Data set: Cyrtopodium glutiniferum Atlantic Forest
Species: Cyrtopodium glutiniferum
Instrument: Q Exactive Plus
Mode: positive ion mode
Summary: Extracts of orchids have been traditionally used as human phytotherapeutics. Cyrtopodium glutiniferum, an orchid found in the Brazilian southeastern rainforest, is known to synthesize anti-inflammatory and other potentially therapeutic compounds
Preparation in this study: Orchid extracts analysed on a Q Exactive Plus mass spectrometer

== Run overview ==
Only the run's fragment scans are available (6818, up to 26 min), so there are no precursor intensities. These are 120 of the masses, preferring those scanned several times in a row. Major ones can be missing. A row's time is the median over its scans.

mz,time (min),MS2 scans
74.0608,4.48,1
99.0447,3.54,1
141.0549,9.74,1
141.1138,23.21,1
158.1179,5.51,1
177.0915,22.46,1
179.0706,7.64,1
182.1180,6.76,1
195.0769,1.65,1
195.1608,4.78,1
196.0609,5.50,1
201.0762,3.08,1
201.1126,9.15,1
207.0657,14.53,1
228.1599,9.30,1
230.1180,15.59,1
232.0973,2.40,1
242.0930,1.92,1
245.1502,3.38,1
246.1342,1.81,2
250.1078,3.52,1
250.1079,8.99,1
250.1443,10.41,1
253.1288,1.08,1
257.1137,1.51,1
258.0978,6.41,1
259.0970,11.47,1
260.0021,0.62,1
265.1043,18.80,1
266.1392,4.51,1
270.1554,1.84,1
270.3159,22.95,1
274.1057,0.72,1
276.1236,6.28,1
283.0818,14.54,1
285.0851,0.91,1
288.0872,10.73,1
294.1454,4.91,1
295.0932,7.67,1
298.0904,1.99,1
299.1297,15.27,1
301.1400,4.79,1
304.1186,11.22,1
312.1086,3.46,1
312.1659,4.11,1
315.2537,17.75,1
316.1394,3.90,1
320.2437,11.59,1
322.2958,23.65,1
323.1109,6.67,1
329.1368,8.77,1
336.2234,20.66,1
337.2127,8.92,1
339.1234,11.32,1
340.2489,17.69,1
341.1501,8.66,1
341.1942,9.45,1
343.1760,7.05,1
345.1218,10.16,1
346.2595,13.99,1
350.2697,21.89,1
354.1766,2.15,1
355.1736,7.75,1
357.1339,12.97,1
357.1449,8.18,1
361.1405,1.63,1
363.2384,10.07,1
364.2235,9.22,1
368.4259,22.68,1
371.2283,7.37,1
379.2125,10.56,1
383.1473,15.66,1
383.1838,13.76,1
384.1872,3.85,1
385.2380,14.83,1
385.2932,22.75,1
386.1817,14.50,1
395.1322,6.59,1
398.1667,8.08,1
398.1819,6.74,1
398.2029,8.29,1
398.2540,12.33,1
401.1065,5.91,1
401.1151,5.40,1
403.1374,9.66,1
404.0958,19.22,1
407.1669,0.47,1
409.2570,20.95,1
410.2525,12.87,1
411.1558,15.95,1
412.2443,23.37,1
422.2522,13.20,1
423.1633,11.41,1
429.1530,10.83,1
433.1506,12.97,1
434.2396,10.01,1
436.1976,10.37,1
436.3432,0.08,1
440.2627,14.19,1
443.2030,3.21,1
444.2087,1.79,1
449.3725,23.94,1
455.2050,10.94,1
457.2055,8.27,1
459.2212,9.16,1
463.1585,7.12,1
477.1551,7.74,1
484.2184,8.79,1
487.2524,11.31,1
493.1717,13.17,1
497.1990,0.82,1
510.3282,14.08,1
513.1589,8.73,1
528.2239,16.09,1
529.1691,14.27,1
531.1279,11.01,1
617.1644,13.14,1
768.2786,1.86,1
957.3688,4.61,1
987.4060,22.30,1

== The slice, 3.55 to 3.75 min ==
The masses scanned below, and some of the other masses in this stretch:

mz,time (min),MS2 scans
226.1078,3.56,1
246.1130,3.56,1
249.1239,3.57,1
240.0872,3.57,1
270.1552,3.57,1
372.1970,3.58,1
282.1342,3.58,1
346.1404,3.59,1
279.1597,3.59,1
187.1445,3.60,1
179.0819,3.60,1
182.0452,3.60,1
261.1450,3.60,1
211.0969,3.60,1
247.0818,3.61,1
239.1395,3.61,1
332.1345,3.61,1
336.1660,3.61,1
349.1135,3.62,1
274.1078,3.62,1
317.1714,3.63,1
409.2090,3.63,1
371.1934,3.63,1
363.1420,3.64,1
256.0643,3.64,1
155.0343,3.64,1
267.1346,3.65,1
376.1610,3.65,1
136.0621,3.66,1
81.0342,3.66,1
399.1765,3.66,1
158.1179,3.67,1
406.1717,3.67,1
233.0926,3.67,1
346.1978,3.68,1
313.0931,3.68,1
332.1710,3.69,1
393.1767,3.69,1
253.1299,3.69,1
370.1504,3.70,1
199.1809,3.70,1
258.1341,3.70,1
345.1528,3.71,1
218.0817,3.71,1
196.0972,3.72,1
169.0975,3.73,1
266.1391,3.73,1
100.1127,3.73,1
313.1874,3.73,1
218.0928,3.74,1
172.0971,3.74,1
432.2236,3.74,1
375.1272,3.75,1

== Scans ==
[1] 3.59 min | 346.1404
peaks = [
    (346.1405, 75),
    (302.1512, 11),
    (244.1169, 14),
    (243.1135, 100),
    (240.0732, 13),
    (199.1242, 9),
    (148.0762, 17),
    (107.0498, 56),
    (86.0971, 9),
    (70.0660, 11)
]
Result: Neutral losses: CO2 to 302.1512. Candidate ion formulas, none certain: C17H20N3O5+, score 0.74. The first would be C17H19N3O5 as [M+H]+. Assuming C17H20N3O5+: assigned product ions: 302.1512 C16H20N3O3+, 243.1135 C14H15N2O2+, 199.1242 C13H15N2+, 148.0762 C9H10NO+, 107.0498 C7H7O+, 86.0971 C5H12N+, 70.0660 C4H8N+.

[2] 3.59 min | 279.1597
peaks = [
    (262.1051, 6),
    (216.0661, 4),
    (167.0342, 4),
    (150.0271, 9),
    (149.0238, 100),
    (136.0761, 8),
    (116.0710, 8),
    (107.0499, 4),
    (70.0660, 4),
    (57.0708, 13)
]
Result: Ion C16H23O4+, likely [M+H]+ of C16H22O4; structure open. Class: Benzene and substituted derivatives.
Assigned peaks: 57.0708: C4H9+; 107.0499: C7H7O+; 149.0238: C8H5O3+; 167.0342: C8H7O4+

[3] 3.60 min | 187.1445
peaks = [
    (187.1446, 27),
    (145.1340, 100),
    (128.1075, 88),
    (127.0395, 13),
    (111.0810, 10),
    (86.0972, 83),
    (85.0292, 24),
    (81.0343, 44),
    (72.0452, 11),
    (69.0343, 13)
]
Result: Ion C9H19N2O2+, likely [M+H]+ of C9H18N2O2; structure open. Class: Carboxylic acids and derivatives.
Assigned peaks: 69.0343: C4H5O+; 72.0452: C3H6NO+; 81.0343: C5H5O+; 85.0292: C4H5O2+; 86.0972: C5H12N+; 111.0810: C7H11O+; 128.1075: C7H14NO+; 145.1340: C7H17N2O+; 187.1446: precursor

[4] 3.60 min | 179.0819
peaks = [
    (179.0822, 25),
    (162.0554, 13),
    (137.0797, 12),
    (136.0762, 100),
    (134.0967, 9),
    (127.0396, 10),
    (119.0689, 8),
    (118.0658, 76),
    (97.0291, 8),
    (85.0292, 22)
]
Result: The ion is C9H11N2O2+.
Assigned peaks: 85.0292: C4H5O2+; 97.0291: C5H5O2+; 118.0658: C8H8N+; 136.0762: C8H10NO+; 162.0554: C9H8NO2+; 179.0822: precursor

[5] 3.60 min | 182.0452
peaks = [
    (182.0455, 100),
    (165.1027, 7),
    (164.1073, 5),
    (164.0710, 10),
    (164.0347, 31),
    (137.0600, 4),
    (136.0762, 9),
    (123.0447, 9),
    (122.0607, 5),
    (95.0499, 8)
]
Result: Ion C8H8NO4+, likely [M+H]+ of C8H7NO4; structure open.
Assigned peaks: 95.0499: C6H7O+; 123.0447: C7H7O2+; 164.0347: C8H6NO3+; 182.0455: precursor

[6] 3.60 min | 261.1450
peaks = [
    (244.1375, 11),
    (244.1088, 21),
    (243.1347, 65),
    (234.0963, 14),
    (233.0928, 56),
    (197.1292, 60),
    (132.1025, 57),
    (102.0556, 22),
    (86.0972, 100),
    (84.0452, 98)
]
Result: Ion C11H21N2O5+, likely [M+H]+ of C11H20N2O5; structure open. Class: Carboxylic acids and derivatives.
Chance of each structure for C11H20N2O5 [M+H]+: glutamylisoleucine, CCC(C)C(NC(=O)C(N)CCC(=O)O)C(=O)O: 0.40; Glu-Leu, CC(C)CC(NC(=O)C(N)CCC(=O)O)C(=O)O: 0.03; gamma-Glu-Ile, CCC(C)C(NC(=O)CCC(N)C(=O)O)C(=O)O: 0.03; none of these: 0.54
Assigned peaks: 84.0452: C4H6NO+; 86.0972: C5H12N+; 102.0556: C4H8NO2+; 132.1025: C6H14NO2+; 197.1292: C10H17N2O2+; 243.1347: C11H19N2O4+

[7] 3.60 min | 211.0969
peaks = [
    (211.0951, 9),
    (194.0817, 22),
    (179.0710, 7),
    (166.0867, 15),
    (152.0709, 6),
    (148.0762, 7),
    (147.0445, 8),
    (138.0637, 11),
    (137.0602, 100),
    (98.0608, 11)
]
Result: Ion C11H15O4+, likely [M+H]+ of C11H14O4; structure open.
Chance of each structure for C11H14O4 [M+H]+: COC(=O)CCc1ccc(O)c(OC)c1: 0.14; none of these: 0.86
Assigned peaks: 137.0602: C8H9O2+; 147.0445: C9H7O2+; 179.0710: C10H11O3+; 211.0951: precursor

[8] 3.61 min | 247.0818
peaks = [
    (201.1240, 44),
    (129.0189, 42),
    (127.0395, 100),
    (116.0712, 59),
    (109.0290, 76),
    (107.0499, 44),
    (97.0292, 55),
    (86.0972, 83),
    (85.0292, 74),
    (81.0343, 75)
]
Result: Neutral losses: C6H10O5 to 85.0292. Small ions: 129.0189 C5H5O4+, 127.0395 C6H7O3+, 116.0712 C5H10NO2+, 109.0290 C6H5O2+, 107.0499 C7H7O+, 97.0292 C5H5O2+, 85.0292 C4H5O2+, 81.0343 C5H5O+.

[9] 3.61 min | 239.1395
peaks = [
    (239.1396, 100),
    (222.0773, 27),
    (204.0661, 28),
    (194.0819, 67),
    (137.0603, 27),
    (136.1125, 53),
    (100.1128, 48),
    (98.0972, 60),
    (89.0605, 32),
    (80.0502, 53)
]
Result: Ion formula probably C12H19N2O3+.
Assigned peaks: 80.0502: C5H6N+; 98.0972: C6H12N+; 100.1128: C6H14N+; 136.1125: C9H14N+; 137.0603: C8H9O2+; 194.0819: C10H12NO3+; 239.1396: precursor

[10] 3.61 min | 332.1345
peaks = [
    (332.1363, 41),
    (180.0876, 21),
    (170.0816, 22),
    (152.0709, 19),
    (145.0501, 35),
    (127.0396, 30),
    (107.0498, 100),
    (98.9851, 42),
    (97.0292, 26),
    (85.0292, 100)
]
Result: The ion is C14H22NO8+. Class: Organooxygen compounds.
Assigned peaks: 85.0292: C4H5O2+; 97.0292: C5H5O2+; 107.0498: C7H7O+; 127.0396: C6H7O3+; 145.0501: C6H9O4+; 152.0709: C8H10NO2+; 170.0816: C8H12NO3+; 180.0876: C6H14NO5+; 332.1363: precursor

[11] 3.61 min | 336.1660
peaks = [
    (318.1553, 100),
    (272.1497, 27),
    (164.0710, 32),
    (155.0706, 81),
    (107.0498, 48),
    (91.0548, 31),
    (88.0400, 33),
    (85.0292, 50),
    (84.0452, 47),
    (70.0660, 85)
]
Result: Neutral losses: H2O to 318.1553, CH2O2 + H2O to 272.1497. Small ions: 107.0498 C7H7O+, 91.0548 C7H7+, 88.0400 C3H6NO2+, 85.0292 C4H5O2+, 84.0452 C4H6NO+. Commonly read as 91.0548 (benzyl or tropylium), 84.0452 (glutamate or glutamine fragment), though other structures fit.

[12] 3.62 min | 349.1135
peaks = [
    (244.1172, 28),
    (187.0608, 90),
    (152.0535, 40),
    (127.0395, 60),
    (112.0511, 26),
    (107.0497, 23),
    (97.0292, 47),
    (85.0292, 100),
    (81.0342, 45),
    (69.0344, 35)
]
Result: Neutral losses: C6H10O5 to 187.0608. Small ions: 127.0395 C6H7O3+, 112.0511 C4H6N3O+, 107.0497 C7H7O+, 97.0292 C5H5O2+, 85.0292 C4H5O2+, 81.0342 C5H5O+.

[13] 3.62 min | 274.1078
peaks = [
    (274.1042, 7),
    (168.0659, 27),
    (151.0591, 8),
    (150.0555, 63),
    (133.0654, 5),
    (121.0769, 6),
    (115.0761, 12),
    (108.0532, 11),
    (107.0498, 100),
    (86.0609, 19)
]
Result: Ion C15H16NO4+, likely [M+H]+ of C15H15NO4; structure open.
Assigned peaks: 86.0609: C4H8NO+; 107.0498: C7H7O+; 115.0761: C6H11O2+; 133.0654: C9H9O+; 150.0555: C8H8NO2+; 168.0659: C8H10NO3+

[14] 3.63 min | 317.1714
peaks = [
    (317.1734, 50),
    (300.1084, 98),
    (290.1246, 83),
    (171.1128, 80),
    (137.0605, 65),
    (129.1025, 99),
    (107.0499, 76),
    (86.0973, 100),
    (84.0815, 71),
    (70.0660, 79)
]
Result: The ion is C14H25N2O6+.
Assigned peaks: 70.0660: C4H8N+; 84.0815: C5H10N+; 86.0973: C5H12N+; 107.0499: C7H7O+; 129.1025: C6H13N2O+; 137.0605: C8H9O2+; 171.1128: C8H15N2O2+; 317.1734: precursor

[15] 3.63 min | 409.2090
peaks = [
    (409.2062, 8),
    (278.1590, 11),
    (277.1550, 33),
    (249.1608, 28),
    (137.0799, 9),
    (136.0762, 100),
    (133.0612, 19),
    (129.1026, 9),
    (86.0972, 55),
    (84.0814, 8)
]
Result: [M+H]+ of C19H28N4O6; a weak lead is Leu-Tyr-Asn, CC(C)CC(N)C(=O)NC(Cc1ccc(O)cc1)C(=O)NC(CC(N)=O)C(=O)O or something close to it.
Assigned peaks: 84.0814: C5H10N+; 86.0972: C5H12N+; 129.1026: C6H13N2O+; 133.0612: C4H9N2O3+; 136.0762: C8H10NO+; 249.1608: C14H21N2O2+; 409.2062: precursor

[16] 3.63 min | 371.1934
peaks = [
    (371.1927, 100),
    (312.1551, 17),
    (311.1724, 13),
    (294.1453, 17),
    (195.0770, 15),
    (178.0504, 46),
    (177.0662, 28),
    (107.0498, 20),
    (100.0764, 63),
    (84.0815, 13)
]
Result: Ion formula probably C16H27N4O6+.
Assigned peaks: 84.0815: C5H10N+; 100.0764: C5H10NO+; 107.0498: C7H7O+; 177.0662: C9H9N2O2+; 178.0504: C9H8NO3+; 195.0770: C9H11N2O3+; 311.1724: C14H23N4O4+; 371.1927: precursor

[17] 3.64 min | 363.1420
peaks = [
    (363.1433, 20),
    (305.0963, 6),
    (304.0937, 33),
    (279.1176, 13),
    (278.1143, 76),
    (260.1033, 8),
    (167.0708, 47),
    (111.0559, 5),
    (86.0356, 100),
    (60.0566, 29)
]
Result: Small ions: 111.0559 C5H7N2O+. Candidate ion formulas, none certain: C15H19N6O5+, score 0.25.

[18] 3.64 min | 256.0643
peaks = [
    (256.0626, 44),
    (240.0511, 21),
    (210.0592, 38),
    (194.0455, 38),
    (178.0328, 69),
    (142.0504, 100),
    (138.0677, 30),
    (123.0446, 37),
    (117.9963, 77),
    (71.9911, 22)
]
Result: Ion formula probably C11H14NO4S+.
Assigned peaks: 71.9911: C2H2NS+; 117.9963: C3H4NO2S+; 123.0446: C7H7O2+; 138.0677: C8H10O2+•; 142.0504: C6H8NO3+; 178.0328: C9H8NOS+; 194.0455: C9H8NO4+; 210.0592: C10H12NO2S+; 256.0626: precursor

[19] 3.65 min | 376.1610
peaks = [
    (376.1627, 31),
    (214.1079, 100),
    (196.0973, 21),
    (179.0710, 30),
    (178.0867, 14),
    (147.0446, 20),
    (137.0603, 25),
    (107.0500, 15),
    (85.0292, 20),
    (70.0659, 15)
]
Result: Ion C16H26NO9+, likely [M+H]+ of C16H25NO9; structure open.
Assigned peaks: 70.0659: C4H8N+; 85.0292: C4H5O2+; 107.0500: C7H7O+; 137.0603: C8H9O2+; 147.0446: C9H7O2+; 178.0867: C10H12NO2+; 179.0710: C10H11O3+; 196.0973: C10H14NO3+; 214.1079: C10H16NO4+; 376.1627: precursor

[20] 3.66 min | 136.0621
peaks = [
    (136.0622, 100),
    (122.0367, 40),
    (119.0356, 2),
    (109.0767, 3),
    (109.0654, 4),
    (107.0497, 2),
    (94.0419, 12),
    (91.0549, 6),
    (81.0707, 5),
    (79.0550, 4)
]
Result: The ion is C5H6N5+.

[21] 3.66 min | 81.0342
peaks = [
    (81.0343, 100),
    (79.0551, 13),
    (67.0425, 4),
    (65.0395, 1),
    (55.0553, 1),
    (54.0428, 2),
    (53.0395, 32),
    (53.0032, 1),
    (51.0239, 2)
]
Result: Ion formula probably C5H5O+.
Assigned peaks: 51.0239: C4H3+; 53.0395: C4H5+; 81.0343: precursor

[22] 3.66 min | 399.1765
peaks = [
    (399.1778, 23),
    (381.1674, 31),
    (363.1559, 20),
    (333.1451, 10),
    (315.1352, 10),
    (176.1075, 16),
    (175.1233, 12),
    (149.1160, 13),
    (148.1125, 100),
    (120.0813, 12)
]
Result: Neutral losses: H2O to 381.1674, 2 H2O to 363.1559. Candidate ion formulas, none certain: C18H27N2O8+, score 0.78. The first would be C18H26N2O8 as [M+H]+. Assuming C18H27N2O8+: peaks explained: 381.1674 C18H25N2O7+, 363.1559 C18H23N2O6+, 315.1352 C17H19N2O4+, 176.1075 C11H14NO+, 175.1233 C11H15N2+, 148.1125 C10H14N+, 120.0813 C8H10N+.

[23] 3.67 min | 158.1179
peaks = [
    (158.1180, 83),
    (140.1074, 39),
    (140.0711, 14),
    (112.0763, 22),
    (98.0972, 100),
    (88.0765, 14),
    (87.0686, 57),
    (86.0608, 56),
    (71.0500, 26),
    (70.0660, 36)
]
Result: Ion C8H16NO2+, likely [M+H]+ of C8H15NO2; structure open.
Assigned peaks: 70.0660: C4H8N+; 71.0500: C4H7O+; 86.0608: C4H8NO+; 88.0765: C4H10NO+; 98.0972: C6H12N+; 112.0763: C6H10NO+; 140.1074: C8H14NO+; 158.1180: precursor

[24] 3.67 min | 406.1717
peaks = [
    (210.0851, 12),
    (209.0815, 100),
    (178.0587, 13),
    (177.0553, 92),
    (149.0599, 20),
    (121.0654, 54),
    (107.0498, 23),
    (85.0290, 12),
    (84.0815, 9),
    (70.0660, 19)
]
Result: [M+NH4]+ of C17H24O10; a weak lead is Geniposide, COC(=O)C1=COC(OC2OC(CO)C(O)C(O)C2O)C2C(CO)=CCC12 or something close to it.
Chance of each structure for C17H24O10 [M+NH4]+: Geniposide, COC(=O)C1=COC(OC2OC(CO)C(O)C(O)C2O)C2C(CO)=CCC12: 0.33; COC(=O)C1=COC(OC2OC(CO)C(O)C(O)C2O)C2=C(C)C(O)CC12: 0.03; COCC1=CCC2C(C(=O)O)=COC(OC3OC(CO)C(O)C(O)C3O)C12: 0.03; none of these: 0.61
Assigned peaks: 85.0290: C4H5O2+; 107.0498: C7H7O+; 121.0654: C8H9O+; 149.0599: C9H9O2+; 177.0553: C10H9O3+; 209.0815: C11H13O4+

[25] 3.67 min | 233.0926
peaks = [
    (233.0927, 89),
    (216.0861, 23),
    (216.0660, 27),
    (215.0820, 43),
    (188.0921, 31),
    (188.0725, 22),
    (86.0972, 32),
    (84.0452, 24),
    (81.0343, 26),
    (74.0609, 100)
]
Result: The ion is C12H13N2O3+.
Assigned peaks: 74.0609: C3H8NO+; 81.0343: C5H5O+; 84.0452: C4H6NO+; 188.0725: C11H10NO2+; 215.0820: C12H11N2O2+; 216.0660: C12H10NO3+; 233.0927: precursor

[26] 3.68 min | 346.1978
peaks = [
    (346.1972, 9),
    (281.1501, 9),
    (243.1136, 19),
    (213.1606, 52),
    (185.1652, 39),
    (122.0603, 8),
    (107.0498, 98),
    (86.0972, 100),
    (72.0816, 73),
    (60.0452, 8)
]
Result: Ion C15H28N3O6+, likely [M+H]+ of C15H27N3O6; structure open.
Assigned peaks: 60.0452: C2H6NO+; 72.0816: C4H10N+; 86.0972: C5H12N+; 107.0498: C7H7O+; 122.0603: C7H8NO+; 185.1652: C10H21N2O+; 213.1606: C11H21N2O2+; 243.1136: C14H15N2O2+; 346.1972: precursor

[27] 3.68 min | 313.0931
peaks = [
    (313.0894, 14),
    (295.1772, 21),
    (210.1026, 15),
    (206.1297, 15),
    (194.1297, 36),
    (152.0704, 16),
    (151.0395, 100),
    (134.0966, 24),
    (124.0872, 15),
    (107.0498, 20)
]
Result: Ion formula probably C14H17O8+. A better scan would help confirm this.

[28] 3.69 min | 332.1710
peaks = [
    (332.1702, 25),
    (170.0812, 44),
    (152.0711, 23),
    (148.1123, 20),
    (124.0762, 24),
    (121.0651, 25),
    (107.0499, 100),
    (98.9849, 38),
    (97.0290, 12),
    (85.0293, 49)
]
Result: The ion is C15H26NO7+.
Assigned peaks: 85.0293: C4H5O2+; 97.0290: C5H5O2+; 107.0499: C7H7O+; 121.0651: C8H9O+; 152.0711: C8H10NO2+; 170.0812: C8H12NO3+; 332.1702: precursor

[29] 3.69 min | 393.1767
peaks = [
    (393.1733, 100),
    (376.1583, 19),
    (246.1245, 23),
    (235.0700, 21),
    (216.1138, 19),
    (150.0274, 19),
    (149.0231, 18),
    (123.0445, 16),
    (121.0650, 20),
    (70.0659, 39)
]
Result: Small ions: 123.0445 C7H7O2+, 121.0650 C8H9O+, 70.0659 C4H8N+. Commonly read as 70.0659 (proline immonium), though other structures fit.

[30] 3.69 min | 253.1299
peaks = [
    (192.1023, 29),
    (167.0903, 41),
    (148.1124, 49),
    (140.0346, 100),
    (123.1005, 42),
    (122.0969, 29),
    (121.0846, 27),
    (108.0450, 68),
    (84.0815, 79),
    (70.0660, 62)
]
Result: Ion C11H17N4O3+, likely [M+H]+ of C11H16N4O3; structure open. A better scan would help confirm this.
Assigned peaks: 70.0660: C4H8N+; 84.0815: C5H10N+; 108.0450: C6H6NO+; 122.0969: C8H12N+; 140.0346: C6H6NO3+; 148.1124: C10H14N+

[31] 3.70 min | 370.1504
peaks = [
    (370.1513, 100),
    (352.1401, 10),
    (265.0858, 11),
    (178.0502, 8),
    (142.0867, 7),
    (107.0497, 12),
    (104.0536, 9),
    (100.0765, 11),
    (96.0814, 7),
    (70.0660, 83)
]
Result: Ion formula probably C17H24NO8+.
Assigned peaks: 70.0660: C4H8N+; 96.0814: C6H10N+; 100.0765: C5H10NO+; 107.0497: C7H7O+; 142.0867: C7H12NO2+; 178.0502: C9H8NO3+; 352.1401: C17H22NO7+; 370.1513: precursor

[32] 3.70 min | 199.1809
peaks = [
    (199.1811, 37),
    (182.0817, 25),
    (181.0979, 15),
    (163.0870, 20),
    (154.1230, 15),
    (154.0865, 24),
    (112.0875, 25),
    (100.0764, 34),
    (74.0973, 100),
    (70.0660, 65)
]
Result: Ion formula probably C11H23N2O+.
Assigned peaks: 70.0660: C4H8N+; 74.0973: C4H12N+; 100.0764: C5H10NO+; 154.1230: C9H16NO+; 199.1811: precursor

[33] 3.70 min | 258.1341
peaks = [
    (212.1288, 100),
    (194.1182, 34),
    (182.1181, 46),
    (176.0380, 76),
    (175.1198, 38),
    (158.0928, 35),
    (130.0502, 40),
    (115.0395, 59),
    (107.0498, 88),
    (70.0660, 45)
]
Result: Ion C12H20NO5+, likely [M+H]+ of C12H19NO5; structure open.
Chance of each structure for C12H19NO5 [M+H]+: 2-(cyclohexanecarbonylamino)pentanedioic acid, O=C(O)CCC(NC(=O)C1CCCCC1)C(=O)O: 0.12; none of these: 0.88
Assigned peaks: 70.0660: C4H8N+; 107.0498: C7H7O+; 115.0395: C5H7O3+; 130.0502: C5H8NO3+; 182.1181: C10H16NO2+; 194.1182: C11H16NO2+; 212.1288: C11H18NO3+

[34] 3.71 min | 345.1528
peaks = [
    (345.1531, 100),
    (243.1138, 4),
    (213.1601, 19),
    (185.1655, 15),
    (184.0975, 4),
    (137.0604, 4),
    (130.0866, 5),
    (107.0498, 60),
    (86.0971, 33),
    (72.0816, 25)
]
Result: Small ions: 137.0604 C8H9O2+, 130.0866 C6H12NO2+, 107.0498 C7H7O+, 86.0971 C5H12N+, 72.0816 C4H10N+. Commonly read as 86.0971 (leucine or isoleucine immonium), though other structures fit.

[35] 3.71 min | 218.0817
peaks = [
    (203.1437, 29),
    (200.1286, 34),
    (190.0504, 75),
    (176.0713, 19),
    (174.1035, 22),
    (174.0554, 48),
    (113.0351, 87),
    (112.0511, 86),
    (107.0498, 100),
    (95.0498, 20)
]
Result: Ion C12H12NO3+, likely [M+H]+ of C12H11NO3; structure open.

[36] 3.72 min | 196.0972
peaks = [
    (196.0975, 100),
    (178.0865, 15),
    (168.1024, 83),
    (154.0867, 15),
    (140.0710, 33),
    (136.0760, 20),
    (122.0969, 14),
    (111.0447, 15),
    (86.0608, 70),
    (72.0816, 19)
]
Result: The ion is C10H14NO3+.
Assigned peaks: 72.0816: C4H10N+; 86.0608: C4H8NO+; 111.0447: C6H7O2+; 122.0969: C8H12N+; 136.0760: C8H10NO+; 140.0710: C7H10NO2+; 154.0867: C8H12NO2+; 168.1024: C9H14NO2+; 178.0865: C10H12NO2+; 196.0975: precursor

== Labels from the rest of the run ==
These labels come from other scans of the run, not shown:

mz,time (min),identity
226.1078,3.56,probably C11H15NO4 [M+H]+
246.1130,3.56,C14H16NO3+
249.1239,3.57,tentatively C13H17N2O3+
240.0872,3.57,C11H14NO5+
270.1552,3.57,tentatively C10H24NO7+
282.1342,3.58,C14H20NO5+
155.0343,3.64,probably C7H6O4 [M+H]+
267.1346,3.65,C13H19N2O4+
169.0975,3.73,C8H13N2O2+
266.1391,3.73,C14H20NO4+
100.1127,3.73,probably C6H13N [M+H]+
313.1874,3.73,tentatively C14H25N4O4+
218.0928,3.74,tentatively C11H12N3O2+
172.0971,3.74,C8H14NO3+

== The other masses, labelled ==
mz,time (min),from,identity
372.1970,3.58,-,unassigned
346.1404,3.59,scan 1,unassigned
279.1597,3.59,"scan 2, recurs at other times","probably C16H22O4 [M+H]+ (perhaps background, or a peak's tail)"
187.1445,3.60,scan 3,probably C9H18N2O2 [M+H]+
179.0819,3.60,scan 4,C9H11N2O2+
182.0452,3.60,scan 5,probably C8H7NO4 [M+H]+
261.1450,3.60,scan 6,probably C11H20N2O5 [M+H]+
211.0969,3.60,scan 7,probably C11H14O4 [M+H]+
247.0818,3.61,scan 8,unassigned
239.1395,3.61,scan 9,tentatively C12H19N2O3+
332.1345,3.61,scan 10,C14H22NO8+
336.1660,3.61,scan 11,unassigned
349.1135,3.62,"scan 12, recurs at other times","unassigned (perhaps background, or a peak's tail)"
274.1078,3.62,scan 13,probably C15H15NO4 [M+H]+
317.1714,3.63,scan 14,C14H25N2O6+
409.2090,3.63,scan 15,"tentatively Leu-Tyr-Asn or an isomer, C19H28N4O6 [M+H]+"
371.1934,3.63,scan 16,tentatively C16H27N4O6+
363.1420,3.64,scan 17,unassigned
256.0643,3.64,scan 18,tentatively C11H14NO4S+
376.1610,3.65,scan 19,probably C16H25NO9 [M+H]+
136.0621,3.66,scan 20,probably C5H6N5+
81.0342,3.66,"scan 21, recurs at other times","tentatively C5H5O+ (perhaps background, or a peak's tail)"
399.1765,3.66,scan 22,unassigned
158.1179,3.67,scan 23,probably C8H15NO2 [M+H]+
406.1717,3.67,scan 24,"tentatively Geniposide or an isomer, C17H24O10 [M+NH4]+"
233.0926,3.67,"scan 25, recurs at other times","C12H13N2O3+ (perhaps background, or a peak's tail)"
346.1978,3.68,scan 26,probably C15H27N3O6 [M+H]+
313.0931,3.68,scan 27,tentatively C14H17O8+
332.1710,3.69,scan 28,C15H26NO7+
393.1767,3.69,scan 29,unassigned
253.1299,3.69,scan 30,probably C11H16N4O3 [M+H]+
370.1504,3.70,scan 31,tentatively C17H24NO8+
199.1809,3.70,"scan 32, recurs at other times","tentatively C11H23N2O+ (perhaps background, or a peak's tail)"
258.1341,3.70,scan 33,probably C12H19NO5 [M+H]+
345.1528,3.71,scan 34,unassigned
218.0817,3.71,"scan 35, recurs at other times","probably C12H11NO3 [M+H]+ (perhaps background, or a peak's tail)"
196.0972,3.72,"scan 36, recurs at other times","C10H14NO3+ (perhaps background, or a peak's tail)"
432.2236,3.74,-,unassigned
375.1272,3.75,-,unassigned